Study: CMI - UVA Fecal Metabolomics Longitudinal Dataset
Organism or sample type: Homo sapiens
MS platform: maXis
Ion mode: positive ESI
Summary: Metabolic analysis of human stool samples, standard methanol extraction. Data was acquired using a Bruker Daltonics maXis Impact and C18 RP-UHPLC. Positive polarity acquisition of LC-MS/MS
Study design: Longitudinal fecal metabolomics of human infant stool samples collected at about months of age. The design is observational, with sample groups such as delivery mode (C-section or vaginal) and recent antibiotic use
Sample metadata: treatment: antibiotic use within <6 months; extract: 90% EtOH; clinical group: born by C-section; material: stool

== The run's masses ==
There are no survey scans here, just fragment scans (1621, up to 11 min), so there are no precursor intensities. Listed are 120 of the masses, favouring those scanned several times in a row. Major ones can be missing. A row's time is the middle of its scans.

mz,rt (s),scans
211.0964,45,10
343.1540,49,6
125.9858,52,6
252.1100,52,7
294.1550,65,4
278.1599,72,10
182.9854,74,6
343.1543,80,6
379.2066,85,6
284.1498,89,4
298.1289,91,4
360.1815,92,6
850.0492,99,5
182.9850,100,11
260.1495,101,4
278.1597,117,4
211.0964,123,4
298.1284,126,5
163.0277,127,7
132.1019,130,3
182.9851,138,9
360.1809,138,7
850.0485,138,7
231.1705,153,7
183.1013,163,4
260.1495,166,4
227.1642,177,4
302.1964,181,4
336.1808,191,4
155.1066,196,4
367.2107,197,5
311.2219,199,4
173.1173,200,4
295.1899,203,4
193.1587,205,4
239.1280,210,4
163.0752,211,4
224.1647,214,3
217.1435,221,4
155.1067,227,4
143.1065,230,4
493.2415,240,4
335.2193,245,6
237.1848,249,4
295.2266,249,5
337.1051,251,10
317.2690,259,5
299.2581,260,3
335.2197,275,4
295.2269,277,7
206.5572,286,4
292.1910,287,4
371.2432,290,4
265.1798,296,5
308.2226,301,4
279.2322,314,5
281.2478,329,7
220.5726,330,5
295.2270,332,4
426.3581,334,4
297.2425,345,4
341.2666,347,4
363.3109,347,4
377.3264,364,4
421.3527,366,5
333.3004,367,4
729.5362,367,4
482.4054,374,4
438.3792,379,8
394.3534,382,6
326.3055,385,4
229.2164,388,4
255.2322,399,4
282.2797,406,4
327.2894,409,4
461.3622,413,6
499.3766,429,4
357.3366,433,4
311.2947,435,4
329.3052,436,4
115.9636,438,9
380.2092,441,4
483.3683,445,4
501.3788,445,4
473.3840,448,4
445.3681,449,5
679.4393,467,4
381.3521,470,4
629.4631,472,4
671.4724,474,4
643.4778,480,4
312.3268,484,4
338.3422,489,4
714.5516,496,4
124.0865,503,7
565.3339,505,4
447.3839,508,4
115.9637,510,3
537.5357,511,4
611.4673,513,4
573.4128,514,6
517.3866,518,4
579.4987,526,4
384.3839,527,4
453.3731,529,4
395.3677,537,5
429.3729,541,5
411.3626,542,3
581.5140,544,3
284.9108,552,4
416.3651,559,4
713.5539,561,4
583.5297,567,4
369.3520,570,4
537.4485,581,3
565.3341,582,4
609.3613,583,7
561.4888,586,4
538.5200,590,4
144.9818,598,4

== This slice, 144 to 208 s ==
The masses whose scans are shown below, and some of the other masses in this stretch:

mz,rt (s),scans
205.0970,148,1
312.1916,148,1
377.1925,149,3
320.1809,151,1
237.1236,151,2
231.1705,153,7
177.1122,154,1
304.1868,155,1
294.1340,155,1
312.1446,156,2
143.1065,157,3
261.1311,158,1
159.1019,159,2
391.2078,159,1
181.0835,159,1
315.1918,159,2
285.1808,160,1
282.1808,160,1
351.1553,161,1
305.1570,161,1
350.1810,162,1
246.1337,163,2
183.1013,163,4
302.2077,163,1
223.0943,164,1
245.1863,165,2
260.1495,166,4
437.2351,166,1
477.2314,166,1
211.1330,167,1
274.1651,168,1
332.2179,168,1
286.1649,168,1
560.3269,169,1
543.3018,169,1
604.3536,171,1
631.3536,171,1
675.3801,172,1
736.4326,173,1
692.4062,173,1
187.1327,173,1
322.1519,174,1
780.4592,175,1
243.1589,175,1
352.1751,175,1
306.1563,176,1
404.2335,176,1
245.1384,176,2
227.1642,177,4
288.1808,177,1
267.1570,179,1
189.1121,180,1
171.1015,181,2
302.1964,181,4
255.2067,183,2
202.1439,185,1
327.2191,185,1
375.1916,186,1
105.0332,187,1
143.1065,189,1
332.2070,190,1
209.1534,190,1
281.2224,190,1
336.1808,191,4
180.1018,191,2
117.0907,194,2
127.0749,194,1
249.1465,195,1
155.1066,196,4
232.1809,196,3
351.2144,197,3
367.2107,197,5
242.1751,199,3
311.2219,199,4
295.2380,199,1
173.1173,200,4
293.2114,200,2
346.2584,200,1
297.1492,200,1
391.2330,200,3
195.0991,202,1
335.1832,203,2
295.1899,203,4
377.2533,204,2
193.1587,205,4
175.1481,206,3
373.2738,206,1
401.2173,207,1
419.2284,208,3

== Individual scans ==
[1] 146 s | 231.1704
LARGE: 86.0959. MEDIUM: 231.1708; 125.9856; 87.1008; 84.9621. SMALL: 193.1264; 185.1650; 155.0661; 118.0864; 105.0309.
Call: C11H23N2O3+; most likely C11H22N2O3 as [M+H]+. No structure assigned. Confidence 0.94. Class: Carboxylic acids and derivatives.
Fragment ions: 231.1708: C11H23N2O3+ (precursor) | 118.0864: C5H12NO2+ | 86.0959: C5H12N+

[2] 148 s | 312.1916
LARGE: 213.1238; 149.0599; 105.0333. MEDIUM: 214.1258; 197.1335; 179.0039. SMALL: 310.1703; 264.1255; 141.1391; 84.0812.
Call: [M+H]+ of C15H25N3O4; probably Val-pro-pro, CC(C)C(N)C(=O)N1CCCC1C(=O)N1CCCC1C(=O)O or a near isomer. This scan alone may not settle the call. Confidence 0.77.
Fragment ions: 213.1238: C10H17N2O3+ loss of C5H9NO | 149.0599: C9H9O2+ | 141.1391: C8H17N2+ | 105.0333: C7H5O+ | 84.0812: C5H10N+

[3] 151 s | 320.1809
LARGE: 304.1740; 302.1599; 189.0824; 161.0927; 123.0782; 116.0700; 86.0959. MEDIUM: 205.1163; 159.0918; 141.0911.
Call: By mass alone: 159.0918 C10H11N2+, 141.0911 C8H13O2+, 116.0700 C5H10NO2+, 86.0959 C5H12N+. Commonly read as 159.0918 (tryptophan immonium), 86.0959 (leucine or isoleucine immonium), though other structures fit. Formula: undetermined. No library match.

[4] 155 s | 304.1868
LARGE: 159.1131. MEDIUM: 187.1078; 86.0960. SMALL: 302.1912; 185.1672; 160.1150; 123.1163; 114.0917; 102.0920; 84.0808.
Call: C13H26N3O5+; most likely C13H25N3O5 as [M+H]+. No structure assigned. Confidence 0.93.
Ranked candidates for C13H25N3O5 [M+H]+: Ser-Val-Val, CC(C)C(NC(=O)C(NC(=O)C(N)CO)C(C)C)C(=O)O: 0.42 | other: 0.58
Fragment ions: 187.1078: C8H15N2O3+ | 159.1131: C7H15N2O2+ | 123.1163: C9H15+ | 114.0917: C6H12NO+ | 102.0920: C5H12NO+ | 86.0960: C5H12N+ | 84.0808: C5H10N+

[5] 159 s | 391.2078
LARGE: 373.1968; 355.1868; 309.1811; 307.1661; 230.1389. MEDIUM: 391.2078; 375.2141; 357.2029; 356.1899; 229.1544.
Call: C17H31N2O8+; most likely C17H30N2O8 as [M+H]+. No structure assigned. Confidence 0.81.
Fragment ions: 391.2078: C17H31N2O8+ (precursor) | 373.1968: C17H29N2O7+ loss of H2O | 355.1868: C17H27N2O6+ loss of 2 H2O | 309.1811: C16H25N2O4+ | 230.1389: C11H20NO4+ | 229.1544: C11H21N2O3+

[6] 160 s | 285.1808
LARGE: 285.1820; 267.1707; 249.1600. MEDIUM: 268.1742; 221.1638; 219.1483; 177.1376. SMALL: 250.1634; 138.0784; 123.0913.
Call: C14H25N2O4+; most likely C14H24N2O4 as [M+H]+. No structure assigned. Confidence 0.89.
Fragment ions: 285.1820: C14H25N2O4+ (precursor) | 267.1707: C14H23N2O3+ loss of H2O | 249.1600: C14H21N2O2+ loss of 2 H2O | 221.1638: C13H21N2O+ loss of CH2O2 + H2O | 219.1483: C13H19N2O+ | 177.1376: C11H17N2+ | 123.0913: C7H11N2+

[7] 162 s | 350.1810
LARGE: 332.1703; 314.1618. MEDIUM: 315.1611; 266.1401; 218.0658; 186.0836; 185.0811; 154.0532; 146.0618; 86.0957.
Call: Tentative composition C15H28NO8+.

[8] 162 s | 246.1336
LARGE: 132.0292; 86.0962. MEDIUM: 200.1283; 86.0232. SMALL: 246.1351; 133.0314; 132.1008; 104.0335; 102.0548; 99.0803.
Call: C11H20NO5+; most likely C11H19NO5 as [M+H]+. No structure assigned. Confidence 0.99. Class: Carboxylic acids and derivatives.
Ranked candidates for C11H19NO5 [M+H]+: CCCCCC(=O)CC(NCC(=O)O)C(=O)O (in silico): 0.20 | other: 0.80
Fragment ions: 246.1351: C11H20NO5+ (precursor) | 200.1283: C10H18NO3+ loss of CH2O2 | 132.0292: C4H6NO4+ | 104.0335: C3H6NO3+ | 102.0548: C4H8NO2+ | 86.0962: C5H12N+ | 86.0232: C3H4NO2+

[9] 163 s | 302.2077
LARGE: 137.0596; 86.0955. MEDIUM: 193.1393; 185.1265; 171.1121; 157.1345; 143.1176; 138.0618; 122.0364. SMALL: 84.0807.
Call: Tentative composition C14H28N3O4+. Confidence 0.59.
Ranked candidates for C14H27N3O4 [M+H]+: Ala-Leu-Val, CC(C)CC(NC(=O)C(C)N)C(=O)NC(C(=O)O)C(C)C: 0.06 | Gly-Leu-Ile, CCC(C)C(NC(=O)C(CC(C)C)NC(=O)CN)C(=O)O: 0.06 | Gly-Ile-Leu, CCC(C)C(NC(=O)CN)C(=O)NC(CC(C)C)C(=O)O: 0.06 | CC(C)CC(N)C(=O)NCC(=O)NC(CC(C)C)C(=O)O: 0.05 | Gly-Ile-Ile, CCC(C)C(NC(=O)C(NC(=O)CN)C(C)CC)C(=O)O: 0.04 | other: 0.73
Fragment ions: 171.1121: C8H15N2O2+ | 143.1176: C7H15N2O+ | 137.0596: C8H9O2+ | 86.0955: C5H12N+ | 84.0807: C5H10N+

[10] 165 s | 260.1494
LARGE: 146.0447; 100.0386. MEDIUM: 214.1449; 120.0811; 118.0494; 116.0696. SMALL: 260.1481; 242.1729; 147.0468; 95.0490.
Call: C12H22NO5+; most likely C12H21NO5 as [M+H]+. No structure assigned. Confidence 0.94. Class: Carboxylic acids and derivatives.
Ranked candidates for C12H21NO5 [M+H]+: CCCCCC(=O)CC(NC(C)C(=O)O)C(=O)O (in silico): 0.20 | other: 0.80
Fragment ions: 260.1481: C12H22NO5+ (precursor) | 146.0447: C5H8NO4+ | 120.0811: C8H10N+ | 118.0494: C4H8NO3+ | 116.0696: C5H10NO2+ | 100.0386: C4H6NO2+ | 95.0490: C6H7O+

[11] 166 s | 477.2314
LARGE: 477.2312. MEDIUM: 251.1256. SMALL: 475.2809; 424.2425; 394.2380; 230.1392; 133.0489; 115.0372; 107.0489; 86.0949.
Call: By mass alone: 107.0489 C7H7O+. Formula: undetermined. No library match.

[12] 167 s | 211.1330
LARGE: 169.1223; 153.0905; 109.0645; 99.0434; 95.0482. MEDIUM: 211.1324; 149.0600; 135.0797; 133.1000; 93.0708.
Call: Ion formula C12H19O3+; adduct and structure open. Confidence 1.00.
Fragment ions: 211.1324: C12H19O3+ (precursor) | 169.1223: C10H17O2+ loss of C2H2O | 153.0905: C9H13O2+ loss of C3H6O | 149.0600: C9H9O2+ | 135.0797: C9H11O+ loss of C3H8O2 | 133.1000: C10H13+ loss of C2H6O3 | 109.0645: C7H9O+ | 99.0434: C5H7O2+ | 95.0482: C6H7O+

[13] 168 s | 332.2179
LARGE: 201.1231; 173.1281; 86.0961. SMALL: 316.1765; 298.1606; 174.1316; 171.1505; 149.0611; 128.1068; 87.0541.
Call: C15H30N3O5+; most likely C15H29N3O5 as [M+H]+. No structure assigned. Confidence 0.95. Class: Carboxylic acids and derivatives.
Ranked candidates for C15H29N3O5 [M+H]+: Ser-Ile-Ile, CCC(C)C(NC(=O)C(NC(=O)C(N)CO)C(C)CC)C(=O)O: 0.16 | Ser-Ile-Leu, CCC(C)C(NC(=O)C(N)CO)C(=O)NC(CC(C)C)C(=O)O: 0.10 | Ser-Leu-Leu, CC(C)CC(NC(=O)C(CC(C)C)NC(=O)C(N)CO)C(=O)O: 0.04 | Ser-Leu-Ile, CCC(C)C(NC(=O)C(CC(C)C)NC(=O)C(N)CO)C(=O)O: 0.04 | other: 0.66
Fragment ions: 201.1231: C9H17N2O3+ | 173.1281: C8H17N2O2+ | 86.0961: C5H12N+

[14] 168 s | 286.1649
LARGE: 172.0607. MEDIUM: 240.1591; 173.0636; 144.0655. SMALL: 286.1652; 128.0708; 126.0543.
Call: C14H24NO5+; most likely C14H23NO5 as [M+H]+. No structure assigned. Confidence 0.97.
Fragment ions: 240.1591: C13H22NO3+ loss of CH2O2 | 172.0607: C7H10NO4+ | 144.0655: C6H10NO3+ | 128.0708: C6H10NO2+

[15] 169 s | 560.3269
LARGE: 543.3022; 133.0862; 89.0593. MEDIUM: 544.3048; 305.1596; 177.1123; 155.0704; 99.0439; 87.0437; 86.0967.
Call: Ion formula C24H50NO13+; adduct and structure open. Confidence 0.99.
Fragment ions: 305.1596: C14H25O7+ | 177.1123: C8H17O4+ | 155.0704: C8H11O3+ | 133.0862: C6H13O3+ | 99.0439: C5H7O2+ | 89.0593: C4H9O2+ | 87.0437: C4H7O2+

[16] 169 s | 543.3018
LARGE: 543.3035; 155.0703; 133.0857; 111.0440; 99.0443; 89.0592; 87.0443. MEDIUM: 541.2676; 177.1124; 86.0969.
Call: By mass alone: 155.0703 C8H11O3+, 133.0857 C6H13O3+, 111.0440 C6H7O2+, 99.0443 C5H7O2+, 89.0592 C4H9O2+, 87.0443 C4H7O2+. Commonly read as 133.0857 (polyethylene glycol unit), 89.0592 (polyethylene glycol unit), though other structures fit. Formula: undetermined. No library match.

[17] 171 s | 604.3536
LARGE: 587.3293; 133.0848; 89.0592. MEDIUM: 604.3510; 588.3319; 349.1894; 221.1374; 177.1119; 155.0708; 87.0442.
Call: C26H54NO14+; most likely C26H50O14 as [M+NH4]+. No structure assigned. Confidence 0.93.
Fragment ions: 604.3510: C26H54NO14+ (precursor) | 221.1374: C10H21O5+ | 177.1119: C8H17O4+ | 155.0708: C8H11O3+ | 133.0848: C6H13O3+ | 89.0592: C4H9O2+ | 87.0442: C4H7O2+

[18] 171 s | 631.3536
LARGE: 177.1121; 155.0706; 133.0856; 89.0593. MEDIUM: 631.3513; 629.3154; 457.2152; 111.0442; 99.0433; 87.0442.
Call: C28H55O15+; most likely C28H54O15 as [M+H]+. No structure assigned. Confidence 0.73.
Ranked candidates for C28H54O15 [M+H]+: OCCOCCOCCOCCOCCOCCOC1COC2C(OCCOCCOCCOCCOCCO)COC12 (in silico): 0.05 | O=C(O)CCCCC(=O)OCCOCCOCCOCCOCCOCCOCCOCCOCCOCCOCCO: 0.04 | O=C(CCCCC(=O)OCCOCCOCCOCCOCCOCCO)OCCOCCOCCOCCOCCO (in silico): 0.03 | other: 0.88
Fragment ions: 631.3513: C28H55O15+ (precursor) | 177.1121: C8H17O4+ | 155.0706: C8H11O3+ | 133.0856: C6H13O3+ | 111.0442: C6H7O2+ | 99.0433: C5H7O2+ | 89.0593: C4H9O2+ | 87.0442: C4H7O2+

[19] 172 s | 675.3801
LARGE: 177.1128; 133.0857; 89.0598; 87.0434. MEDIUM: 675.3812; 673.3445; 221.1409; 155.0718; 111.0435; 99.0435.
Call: Ion formula C30H59O16+; adduct and structure open. This ion alone may not settle the call. Confidence 0.91.
Fragment ions: 675.3812: C30H59O16+ (precursor) | 177.1128: C8H17O4+ | 133.0857: C6H13O3+ | 111.0435: C6H7O2+ | 99.0435: C5H7O2+ | 89.0598: C4H9O2+ | 87.0434: C4H7O2+

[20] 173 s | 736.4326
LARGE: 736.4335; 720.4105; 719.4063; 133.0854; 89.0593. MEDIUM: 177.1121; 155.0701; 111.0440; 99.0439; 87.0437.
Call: Tentative composition C32H66NO17+. Confidence 0.56.
Fragment ions: 736.4335: C32H66NO17+ (precursor) | 719.4063: C32H63O17+ loss of NH3 | 177.1121: C8H17O4+ | 155.0701: C8H11O3+ | 133.0854: C6H13O3+ | 111.0440: C6H7O2+ | 99.0439: C5H7O2+ | 89.0593: C4H9O2+ | 87.0437: C4H7O2+

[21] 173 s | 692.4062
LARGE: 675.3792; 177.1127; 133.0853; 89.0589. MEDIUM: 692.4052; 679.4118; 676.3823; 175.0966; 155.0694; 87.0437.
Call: C30H62NO16+; most likely C30H58O16 as [M+NH4]+. No structure assigned. Confidence 0.89.
Ranked candidates for C30H58O16 [M+NH4]+: OCCOCCOCCOCCOCCOCCOC1COC2C(OCCOCCOCCOCCOCCOCCO)COC12 (in silico): 0.08 | O=C(O)CCCCC(=O)OCCOCCOCCOCCOCCOCCOCCOCCOCCOCCOCCOCCO: 0.04 | O=C(CCCCC(=O)OCCOCCOCCOCCOCCOCCO)OCCOCCOCCOCCOCCOCCO (in silico): 0.03 | other: 0.85
Fragment ions: 692.4052: C30H62NO16+ (precursor) | 675.3792: C30H59O16+ loss of NH3 | 177.1127: C8H17O4+ | 175.0966: C8H15O4+ | 155.0694: C8H11O3+ | 133.0853: C6H13O3+ | 89.0589: C4H9O2+ | 87.0437: C4H7O2+

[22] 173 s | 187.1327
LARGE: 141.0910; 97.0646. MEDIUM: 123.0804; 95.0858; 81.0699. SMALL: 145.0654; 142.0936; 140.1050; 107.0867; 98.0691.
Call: C10H19O3+; most likely C10H18O3 as [M+H]+. No structure assigned. Confidence 0.92.
Ranked candidates for C10H18O3 [M+H]+: ethyl 3-(oxan-3-yl)propanoate, CCOC(=O)CCC1CCCOC1: 0.09 | ethyl 2-(2-methyloxan-4-yl)acetate, CCOC(=O)CC1CCOC(C)C1: 0.04 | other: 0.87
Fragment ions: 141.0910: C8H13O2+ loss of C2H6O | 123.0804: C8H11O+ | 97.0646: C6H9O+ loss of C4H10O2 | 95.0858: C7H11+ loss of C3H8O3 | 81.0699: C6H9+

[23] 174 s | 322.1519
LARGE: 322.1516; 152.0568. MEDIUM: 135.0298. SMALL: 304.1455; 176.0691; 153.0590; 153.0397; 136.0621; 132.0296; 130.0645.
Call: By mass alone: 135.0298 C5H3N4O+, 130.0645 C9H8N+. Formula: undetermined. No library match.

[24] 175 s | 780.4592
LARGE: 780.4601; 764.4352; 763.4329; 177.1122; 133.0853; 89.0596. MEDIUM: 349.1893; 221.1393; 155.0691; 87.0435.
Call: By mass alone: 133.0853 C6H13O3+, 89.0596 C4H9O2+, 87.0435 C4H7O2+. Commonly read as 133.0853 (polyethylene glycol unit), 89.0596 (polyethylene glycol unit), though other structures fit. Formula: undetermined. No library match.

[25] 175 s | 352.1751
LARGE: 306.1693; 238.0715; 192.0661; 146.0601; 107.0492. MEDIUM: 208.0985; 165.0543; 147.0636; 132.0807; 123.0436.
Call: C18H26NO6+; most likely C18H25NO6 as [M+H]+. No structure assigned. Confidence 0.91.
Fragment ions: 306.1693: C17H24NO4+ loss of CH2O2 | 238.0715: C11H12NO5+ | 192.0661: C10H10NO3+ | 165.0543: C9H9O3+ | 146.0601: C9H8NO+ | 132.0807: C9H10N+ | 123.0436: C7H7O2+ | 107.0492: C7H7O+

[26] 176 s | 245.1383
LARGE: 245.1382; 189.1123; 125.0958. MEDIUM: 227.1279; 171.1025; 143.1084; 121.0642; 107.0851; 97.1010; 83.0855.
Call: Ion formula C12H21O5+; adduct and structure open. Confidence 0.99.
Fragment ions: 245.1382: C12H21O5+ (precursor) | 227.1279: C12H19O4+ loss of H2O | 189.1123: C9H17O4+ loss of C3H4O | 125.0958: C8H13O+ | 121.0642: C8H9O+ | 107.0851: C8H11+ | 97.1010: C7H13+ | 83.0855: C6H11+

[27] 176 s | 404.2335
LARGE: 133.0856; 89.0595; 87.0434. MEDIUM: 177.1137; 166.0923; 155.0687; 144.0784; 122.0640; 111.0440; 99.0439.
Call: By mass alone: 133.0856 C6H13O3+, 111.0440 C6H7O2+, 99.0439 C5H7O2+, 89.0595 C4H9O2+, 87.0434 C4H7O2+. Commonly read as 133.0856 (polyethylene glycol unit), 89.0595 (polyethylene glycol unit), though other structures fit. Formula: undetermined. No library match.

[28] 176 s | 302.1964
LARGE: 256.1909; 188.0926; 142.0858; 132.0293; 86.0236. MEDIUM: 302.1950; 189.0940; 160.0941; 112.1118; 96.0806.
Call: C15H28NO5+; most likely C15H27NO5 as [M+H]+. No structure assigned. Confidence 0.97. Class: Carboxylic acids and derivatives.
Fragment ions: 302.1950: C15H28NO5+ (precursor) | 256.1909: C14H26NO3+ loss of CH2O2 | 142.0858: C7H12NO2+ | 132.0293: C4H6NO4+ | 112.1118: C7H14N+ | 96.0806: C6H10N+ | 86.0236: C3H4NO2+

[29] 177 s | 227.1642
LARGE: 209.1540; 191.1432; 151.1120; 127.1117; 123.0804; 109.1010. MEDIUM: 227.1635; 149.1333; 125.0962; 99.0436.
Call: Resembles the [M+H]+ spectrum of 7-methylidene-10-oxo-4-propan-2-ylundec-5-enoic acid (C=C(C=CC(CCC(=O)O)C(C)C)CCC(C)=O, m/z 253.1798); the precursor differs by -C2H2. Likely C13H22O3, observed as [M+H]+. The scaffold is a hypothesis.
Fragment ions: 227.1635: C13H23O3+ (precursor) | 209.1540: C13H21O2+ loss of H2O | 191.1432: C13H19O+ loss of 2 H2O | 151.1120: C10H15O+ loss of C3H8O2 | 127.1117: C8H15O+ | 123.0804: C8H11O+ | 109.1010: C8H13+ | 99.0436: C5H7O2+

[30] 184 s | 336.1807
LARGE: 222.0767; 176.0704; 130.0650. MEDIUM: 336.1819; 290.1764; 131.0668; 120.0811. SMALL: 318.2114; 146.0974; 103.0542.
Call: C18H26NO5+; most likely C18H25NO5 as [M+H]+. No structure assigned. Confidence 0.96.
Ranked candidates for C18H25NO5 [M+H]+: CCCCCC(=O)CC(NC(Cc1ccccc1)C(=O)O)C(=O)O (in silico): 0.17 | other: 0.83
Fragment ions: 336.1819: C18H26NO5+ (precursor) | 222.0767: C11H12NO4+ | 176.0704: C10H10NO2+ | 130.0650: C9H8N+ | 120.0811: C8H10N+ | 103.0542: C8H7+

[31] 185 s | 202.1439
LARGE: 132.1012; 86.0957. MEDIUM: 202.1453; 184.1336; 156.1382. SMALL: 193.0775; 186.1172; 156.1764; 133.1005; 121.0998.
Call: C10H20NO3+; most likely C10H19NO3 as [M+H]+. No structure assigned. Confidence 0.83. Class: Carboxylic acids and derivatives.
Ranked candidates for C10H19NO3 [M+H]+: 3-methyl-2-(2-methylpropanoylamino)pentanoic acid, CCC(C)C(NC(=O)C(C)C)C(=O)O: 0.12 | N-butyryl-isoleucine, CCCC(=O)NC(C(=O)O)C(C)CC: 0.06 | other: 0.82
Fragment ions: 202.1453: C10H20NO3+ (precursor) | 184.1336: C10H18NO2+ loss of H2O | 156.1382: C9H18NO+ loss of CH2O2 | 132.1012: C6H14NO2+ loss of C4H6O | 86.0957: C5H12N+

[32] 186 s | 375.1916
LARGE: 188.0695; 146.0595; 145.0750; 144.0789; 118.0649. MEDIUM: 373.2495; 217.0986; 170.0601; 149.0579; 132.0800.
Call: C20H27N2O5+; most likely C20H26N2O5 as [M+H]+. No structure assigned. Confidence 0.84. Class: Carboxylic acids and derivatives.
Ranked candidates for C20H26N2O5 [M+H]+: O=C(O)CCCCCCCC(=O)NC(Cc1c[nH]c2ccccc12)C(=O)O (in silico): 0.11 | other: 0.89
Fragment ions: 188.0695: C11H10NO2+ | 170.0601: C11H8NO+ | 146.0595: C9H8NO+ | 145.0750: C9H9N2+ | 132.0800: C9H10N+ | 118.0649: C8H8N+

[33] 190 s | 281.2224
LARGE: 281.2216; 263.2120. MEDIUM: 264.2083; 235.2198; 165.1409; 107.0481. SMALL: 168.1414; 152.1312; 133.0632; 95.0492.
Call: Ion formula C16H29N2O2+; adduct and structure open. Confidence 0.92.
Fragment ions: 281.2216: C16H29N2O2+ (precursor) | 263.2120: C16H27N2O+ loss of H2O | 107.0481: C7H7O+ | 95.0492: C6H7O+

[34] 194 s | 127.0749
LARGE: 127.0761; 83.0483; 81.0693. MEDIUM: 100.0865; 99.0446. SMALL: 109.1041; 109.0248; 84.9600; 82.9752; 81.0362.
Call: Ion formula C7H11O2+; adduct and structure open. Confidence 1.00.
Ranked candidates for C7H10O2 [M+H]+: 5-methyl-3-oxohex-4-enal, CC(C)=CC(=O)CC=O: 0.16 | ethenyl 3-methylbut-2-enoate, C=COC(=O)C=C(C)C: 0.08 | other: 0.76
Fragment ions: 127.0761: C7H11O2+ (precursor) | 99.0446: C5H7O2+ loss of C2H4 | 83.0483: C5H7O+ loss of C2H4O | 81.0693: C6H9+ loss of CH2O2

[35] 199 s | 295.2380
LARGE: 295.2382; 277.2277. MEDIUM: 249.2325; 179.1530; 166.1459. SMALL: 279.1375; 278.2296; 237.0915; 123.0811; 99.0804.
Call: Ion formula C17H31N2O2+; adduct and structure open. Confidence 0.96.
Fragment ions: 295.2382: C17H31N2O2+ (precursor) | 277.2277: C17H29N2O+ loss of H2O | 249.2325: C16H29N2+ loss of CH2O2 | 179.1530: C11H19N2+ | 123.0811: C8H11O+ | 99.0804: C6H11O+

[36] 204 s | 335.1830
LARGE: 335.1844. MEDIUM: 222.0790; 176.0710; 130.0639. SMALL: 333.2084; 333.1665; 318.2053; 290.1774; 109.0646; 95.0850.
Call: By mass alone: 109.0646 C7H9O+, 95.0850 C7H11+. Formula: undetermined. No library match.

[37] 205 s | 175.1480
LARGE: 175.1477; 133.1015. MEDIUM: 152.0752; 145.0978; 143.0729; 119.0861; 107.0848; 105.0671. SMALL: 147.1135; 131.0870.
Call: Tentative composition C13H19+.

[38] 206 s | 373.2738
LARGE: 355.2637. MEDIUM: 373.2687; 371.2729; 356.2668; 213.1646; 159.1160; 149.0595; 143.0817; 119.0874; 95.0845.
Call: Ion formula C24H37O3+; adduct and structure open. Confidence 1.00. Class: Steroids and steroid derivatives.
Fragment ions: 373.2687: C24H37O3+ (precursor) | 355.2637: C24H35O2+ loss of H2O | 159.1160: C12H15+ | 149.0595: C9H9O2+ | 95.0845: C7H11+

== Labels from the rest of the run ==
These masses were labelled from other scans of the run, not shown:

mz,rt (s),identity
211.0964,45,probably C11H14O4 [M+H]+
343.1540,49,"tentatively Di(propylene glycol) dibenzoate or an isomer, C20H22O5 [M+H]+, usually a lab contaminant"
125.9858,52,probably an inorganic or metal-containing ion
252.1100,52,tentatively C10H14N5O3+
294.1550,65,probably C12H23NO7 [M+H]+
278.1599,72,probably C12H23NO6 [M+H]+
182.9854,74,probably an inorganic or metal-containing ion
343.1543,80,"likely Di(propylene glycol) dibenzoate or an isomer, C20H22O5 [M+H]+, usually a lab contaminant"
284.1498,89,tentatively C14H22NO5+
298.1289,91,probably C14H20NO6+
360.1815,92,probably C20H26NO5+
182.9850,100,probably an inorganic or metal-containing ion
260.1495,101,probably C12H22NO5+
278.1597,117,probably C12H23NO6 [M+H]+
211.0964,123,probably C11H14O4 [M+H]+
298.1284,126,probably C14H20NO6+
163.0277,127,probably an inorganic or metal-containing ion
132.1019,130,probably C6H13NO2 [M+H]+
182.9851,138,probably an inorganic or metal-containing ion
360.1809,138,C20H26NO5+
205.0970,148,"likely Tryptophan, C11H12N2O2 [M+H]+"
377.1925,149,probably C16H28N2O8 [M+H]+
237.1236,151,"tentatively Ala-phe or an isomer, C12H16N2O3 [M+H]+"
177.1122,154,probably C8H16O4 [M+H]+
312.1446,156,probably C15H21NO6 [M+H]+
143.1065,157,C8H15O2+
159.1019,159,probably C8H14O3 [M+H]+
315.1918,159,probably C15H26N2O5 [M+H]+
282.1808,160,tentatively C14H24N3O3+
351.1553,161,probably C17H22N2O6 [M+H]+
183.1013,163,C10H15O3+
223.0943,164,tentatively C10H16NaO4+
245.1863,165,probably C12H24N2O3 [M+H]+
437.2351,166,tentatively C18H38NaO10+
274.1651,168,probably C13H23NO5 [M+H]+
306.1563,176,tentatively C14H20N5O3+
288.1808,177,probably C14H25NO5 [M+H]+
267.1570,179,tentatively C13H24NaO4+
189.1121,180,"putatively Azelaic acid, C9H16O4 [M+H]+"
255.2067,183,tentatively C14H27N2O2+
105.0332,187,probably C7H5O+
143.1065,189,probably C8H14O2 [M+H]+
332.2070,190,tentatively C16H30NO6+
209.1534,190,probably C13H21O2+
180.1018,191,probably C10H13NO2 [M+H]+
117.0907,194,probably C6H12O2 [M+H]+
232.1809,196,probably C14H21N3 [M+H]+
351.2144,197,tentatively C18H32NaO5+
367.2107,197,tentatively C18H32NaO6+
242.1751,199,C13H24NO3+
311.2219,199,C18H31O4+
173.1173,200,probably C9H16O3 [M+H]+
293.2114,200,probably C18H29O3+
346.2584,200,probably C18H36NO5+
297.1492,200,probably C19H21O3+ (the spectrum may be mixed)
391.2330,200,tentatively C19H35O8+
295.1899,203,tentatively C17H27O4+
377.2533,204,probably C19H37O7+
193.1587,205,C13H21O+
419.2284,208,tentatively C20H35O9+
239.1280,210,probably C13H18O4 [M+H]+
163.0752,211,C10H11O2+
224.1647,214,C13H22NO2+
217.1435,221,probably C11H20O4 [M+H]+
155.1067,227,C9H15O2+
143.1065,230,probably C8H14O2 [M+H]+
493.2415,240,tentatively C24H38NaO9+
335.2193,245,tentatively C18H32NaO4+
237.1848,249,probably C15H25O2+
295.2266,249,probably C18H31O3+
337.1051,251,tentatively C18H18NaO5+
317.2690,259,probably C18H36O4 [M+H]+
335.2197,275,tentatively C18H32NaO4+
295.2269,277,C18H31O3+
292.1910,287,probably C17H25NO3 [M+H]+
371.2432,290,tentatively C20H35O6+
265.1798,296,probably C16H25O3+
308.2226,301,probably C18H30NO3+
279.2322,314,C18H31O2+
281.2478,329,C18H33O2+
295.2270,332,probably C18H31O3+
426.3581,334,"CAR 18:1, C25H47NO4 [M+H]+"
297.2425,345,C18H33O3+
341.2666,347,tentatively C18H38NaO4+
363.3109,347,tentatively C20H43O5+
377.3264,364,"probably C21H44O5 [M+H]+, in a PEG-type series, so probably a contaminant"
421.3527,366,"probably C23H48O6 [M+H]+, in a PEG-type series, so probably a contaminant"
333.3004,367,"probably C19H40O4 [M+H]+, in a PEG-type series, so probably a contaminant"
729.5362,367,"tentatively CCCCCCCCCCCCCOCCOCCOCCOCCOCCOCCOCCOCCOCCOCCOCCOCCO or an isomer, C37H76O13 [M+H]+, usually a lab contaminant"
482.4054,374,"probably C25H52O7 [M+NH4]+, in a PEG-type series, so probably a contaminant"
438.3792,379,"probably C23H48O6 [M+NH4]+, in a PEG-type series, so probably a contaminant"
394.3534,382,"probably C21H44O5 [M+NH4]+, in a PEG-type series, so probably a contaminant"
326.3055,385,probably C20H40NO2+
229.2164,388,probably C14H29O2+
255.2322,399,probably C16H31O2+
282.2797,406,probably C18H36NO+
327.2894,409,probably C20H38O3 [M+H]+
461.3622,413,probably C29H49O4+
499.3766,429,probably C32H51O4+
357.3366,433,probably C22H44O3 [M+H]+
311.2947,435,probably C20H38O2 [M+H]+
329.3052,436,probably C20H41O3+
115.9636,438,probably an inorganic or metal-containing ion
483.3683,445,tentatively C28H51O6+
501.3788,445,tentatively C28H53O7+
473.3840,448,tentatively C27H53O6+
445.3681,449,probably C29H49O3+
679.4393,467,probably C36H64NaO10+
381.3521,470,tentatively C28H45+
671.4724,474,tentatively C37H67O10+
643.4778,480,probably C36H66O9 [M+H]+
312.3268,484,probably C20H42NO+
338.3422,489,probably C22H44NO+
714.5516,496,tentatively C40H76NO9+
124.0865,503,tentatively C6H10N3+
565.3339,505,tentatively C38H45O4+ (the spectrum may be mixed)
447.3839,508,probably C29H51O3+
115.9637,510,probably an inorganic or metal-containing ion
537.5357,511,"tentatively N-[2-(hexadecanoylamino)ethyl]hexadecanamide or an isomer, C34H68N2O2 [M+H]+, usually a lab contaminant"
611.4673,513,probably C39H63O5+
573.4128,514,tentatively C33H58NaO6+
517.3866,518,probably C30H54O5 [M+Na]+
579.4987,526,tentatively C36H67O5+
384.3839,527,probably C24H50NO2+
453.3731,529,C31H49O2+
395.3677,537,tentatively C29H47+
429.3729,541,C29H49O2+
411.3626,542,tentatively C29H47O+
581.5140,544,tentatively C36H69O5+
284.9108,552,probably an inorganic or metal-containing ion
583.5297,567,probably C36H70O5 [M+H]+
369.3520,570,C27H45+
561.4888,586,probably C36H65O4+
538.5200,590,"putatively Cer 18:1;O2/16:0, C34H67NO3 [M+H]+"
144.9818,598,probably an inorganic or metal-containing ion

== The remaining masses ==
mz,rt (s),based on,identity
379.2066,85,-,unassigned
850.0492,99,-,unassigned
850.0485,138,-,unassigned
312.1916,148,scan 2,"likely Val-pro-pro or an isomer, C15H25N3O4 [M+H]+"
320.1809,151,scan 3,unassigned
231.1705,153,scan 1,probably C11H22N2O3 [M+H]+
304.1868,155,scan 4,probably C13H25N3O5 [M+H]+
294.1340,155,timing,probably [M+H-H2O]+ of the molecule that gives 312.1446 (C15H21NO6)
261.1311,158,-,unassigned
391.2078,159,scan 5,probably C17H30N2O8 [M+H]+
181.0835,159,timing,probably [M+Na]+ of the molecule that gives 159.1019 (C8H14O3)
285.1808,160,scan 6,probably C14H24N2O4 [M+H]+
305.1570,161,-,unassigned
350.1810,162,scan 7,tentatively C15H28NO8+
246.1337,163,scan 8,probably C11H19NO5 [M+H]+
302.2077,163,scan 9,tentatively C14H28N3O4+
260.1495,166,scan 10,probably C12H21NO5 [M+H]+
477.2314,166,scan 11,unassigned
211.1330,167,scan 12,C12H19O3+
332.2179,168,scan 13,probably C15H29N3O5 [M+H]+
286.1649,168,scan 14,probably C14H23NO5 [M+H]+
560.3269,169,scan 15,C24H50NO13+
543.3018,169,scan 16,unassigned
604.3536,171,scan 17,probably C26H50O14 [M+NH4]+
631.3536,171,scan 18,probably C28H54O15 [M+H]+
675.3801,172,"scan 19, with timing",probably [M+H]+ of the molecule that gives 692.4062 (C30H58O16)
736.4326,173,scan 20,tentatively C32H66NO17+
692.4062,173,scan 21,probably C30H58O16 [M+NH4]+
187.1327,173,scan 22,probably C10H18O3 [M+H]+
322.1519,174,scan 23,unassigned
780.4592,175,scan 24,unassigned
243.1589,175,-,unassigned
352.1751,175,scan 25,probably C18H25NO6 [M+H]+
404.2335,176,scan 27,unassigned
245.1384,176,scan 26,C12H21O5+
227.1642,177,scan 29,probably C13H22O3 [M+H]+
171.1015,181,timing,probably [M+H-H2O]+ of the molecule that gives 189.1121 (putatively Azelaic acid)
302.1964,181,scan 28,probably C15H27NO5 [M+H]+
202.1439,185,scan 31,probably C10H19NO3 [M+H]+
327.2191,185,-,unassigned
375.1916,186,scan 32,probably C20H26N2O5 [M+H]+
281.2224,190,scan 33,C16H29N2O2+
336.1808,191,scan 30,probably C18H25NO5 [M+H]+
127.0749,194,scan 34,C7H11O2+
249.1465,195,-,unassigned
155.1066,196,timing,probably [M+H-H2O]+ of the molecule that gives 173.1173 (C9H16O3)
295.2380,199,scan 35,C17H31N2O2+
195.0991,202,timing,probably [M+Na]+ of the molecule that gives 173.1173 (C9H16O3)
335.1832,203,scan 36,unassigned
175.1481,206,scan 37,tentatively C13H19+
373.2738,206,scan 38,C24H37O3+
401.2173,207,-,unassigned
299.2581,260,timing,probably [M+H-H2O]+ of the molecule that gives 317.2690 (C18H36O4)
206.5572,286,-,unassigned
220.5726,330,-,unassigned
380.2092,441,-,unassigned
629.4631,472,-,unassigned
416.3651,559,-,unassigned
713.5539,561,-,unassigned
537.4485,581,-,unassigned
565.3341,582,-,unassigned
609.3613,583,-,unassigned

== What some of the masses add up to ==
- At 156 s, 2 masses probably come from one molecule, C15H21NO6: 312.1446 [M+H]+ and 294.1340 [M+H-H2O]+.
- At 159 s, 2 masses probably come from one molecule, C8H14O3: 159.1019 [M+H]+ and 181.0835 [M+Na]+.
- At 173 s, 2 masses probably come from one molecule, C30H58O16: 692.4062 [M+NH4]+ and 675.3801 [M+H]+.
- At 180 s, 2 masses probably come from one molecule, putatively Azelaic acid (C9H16O4): 189.1121 [M+H]+ and 171.1015 [M+H-H2O]+.
- At 200 s, 3 masses probably come from one molecule, C9H16O3: 173.1173 [M+H]+, 195.0991 [M+Na]+ and 155.1066 [M+H-H2O]+.
- At 259 s, 2 masses probably come from one molecule, C18H36O4: 317.2690 [M+H]+ and 299.2581 [M+H-H2O]+.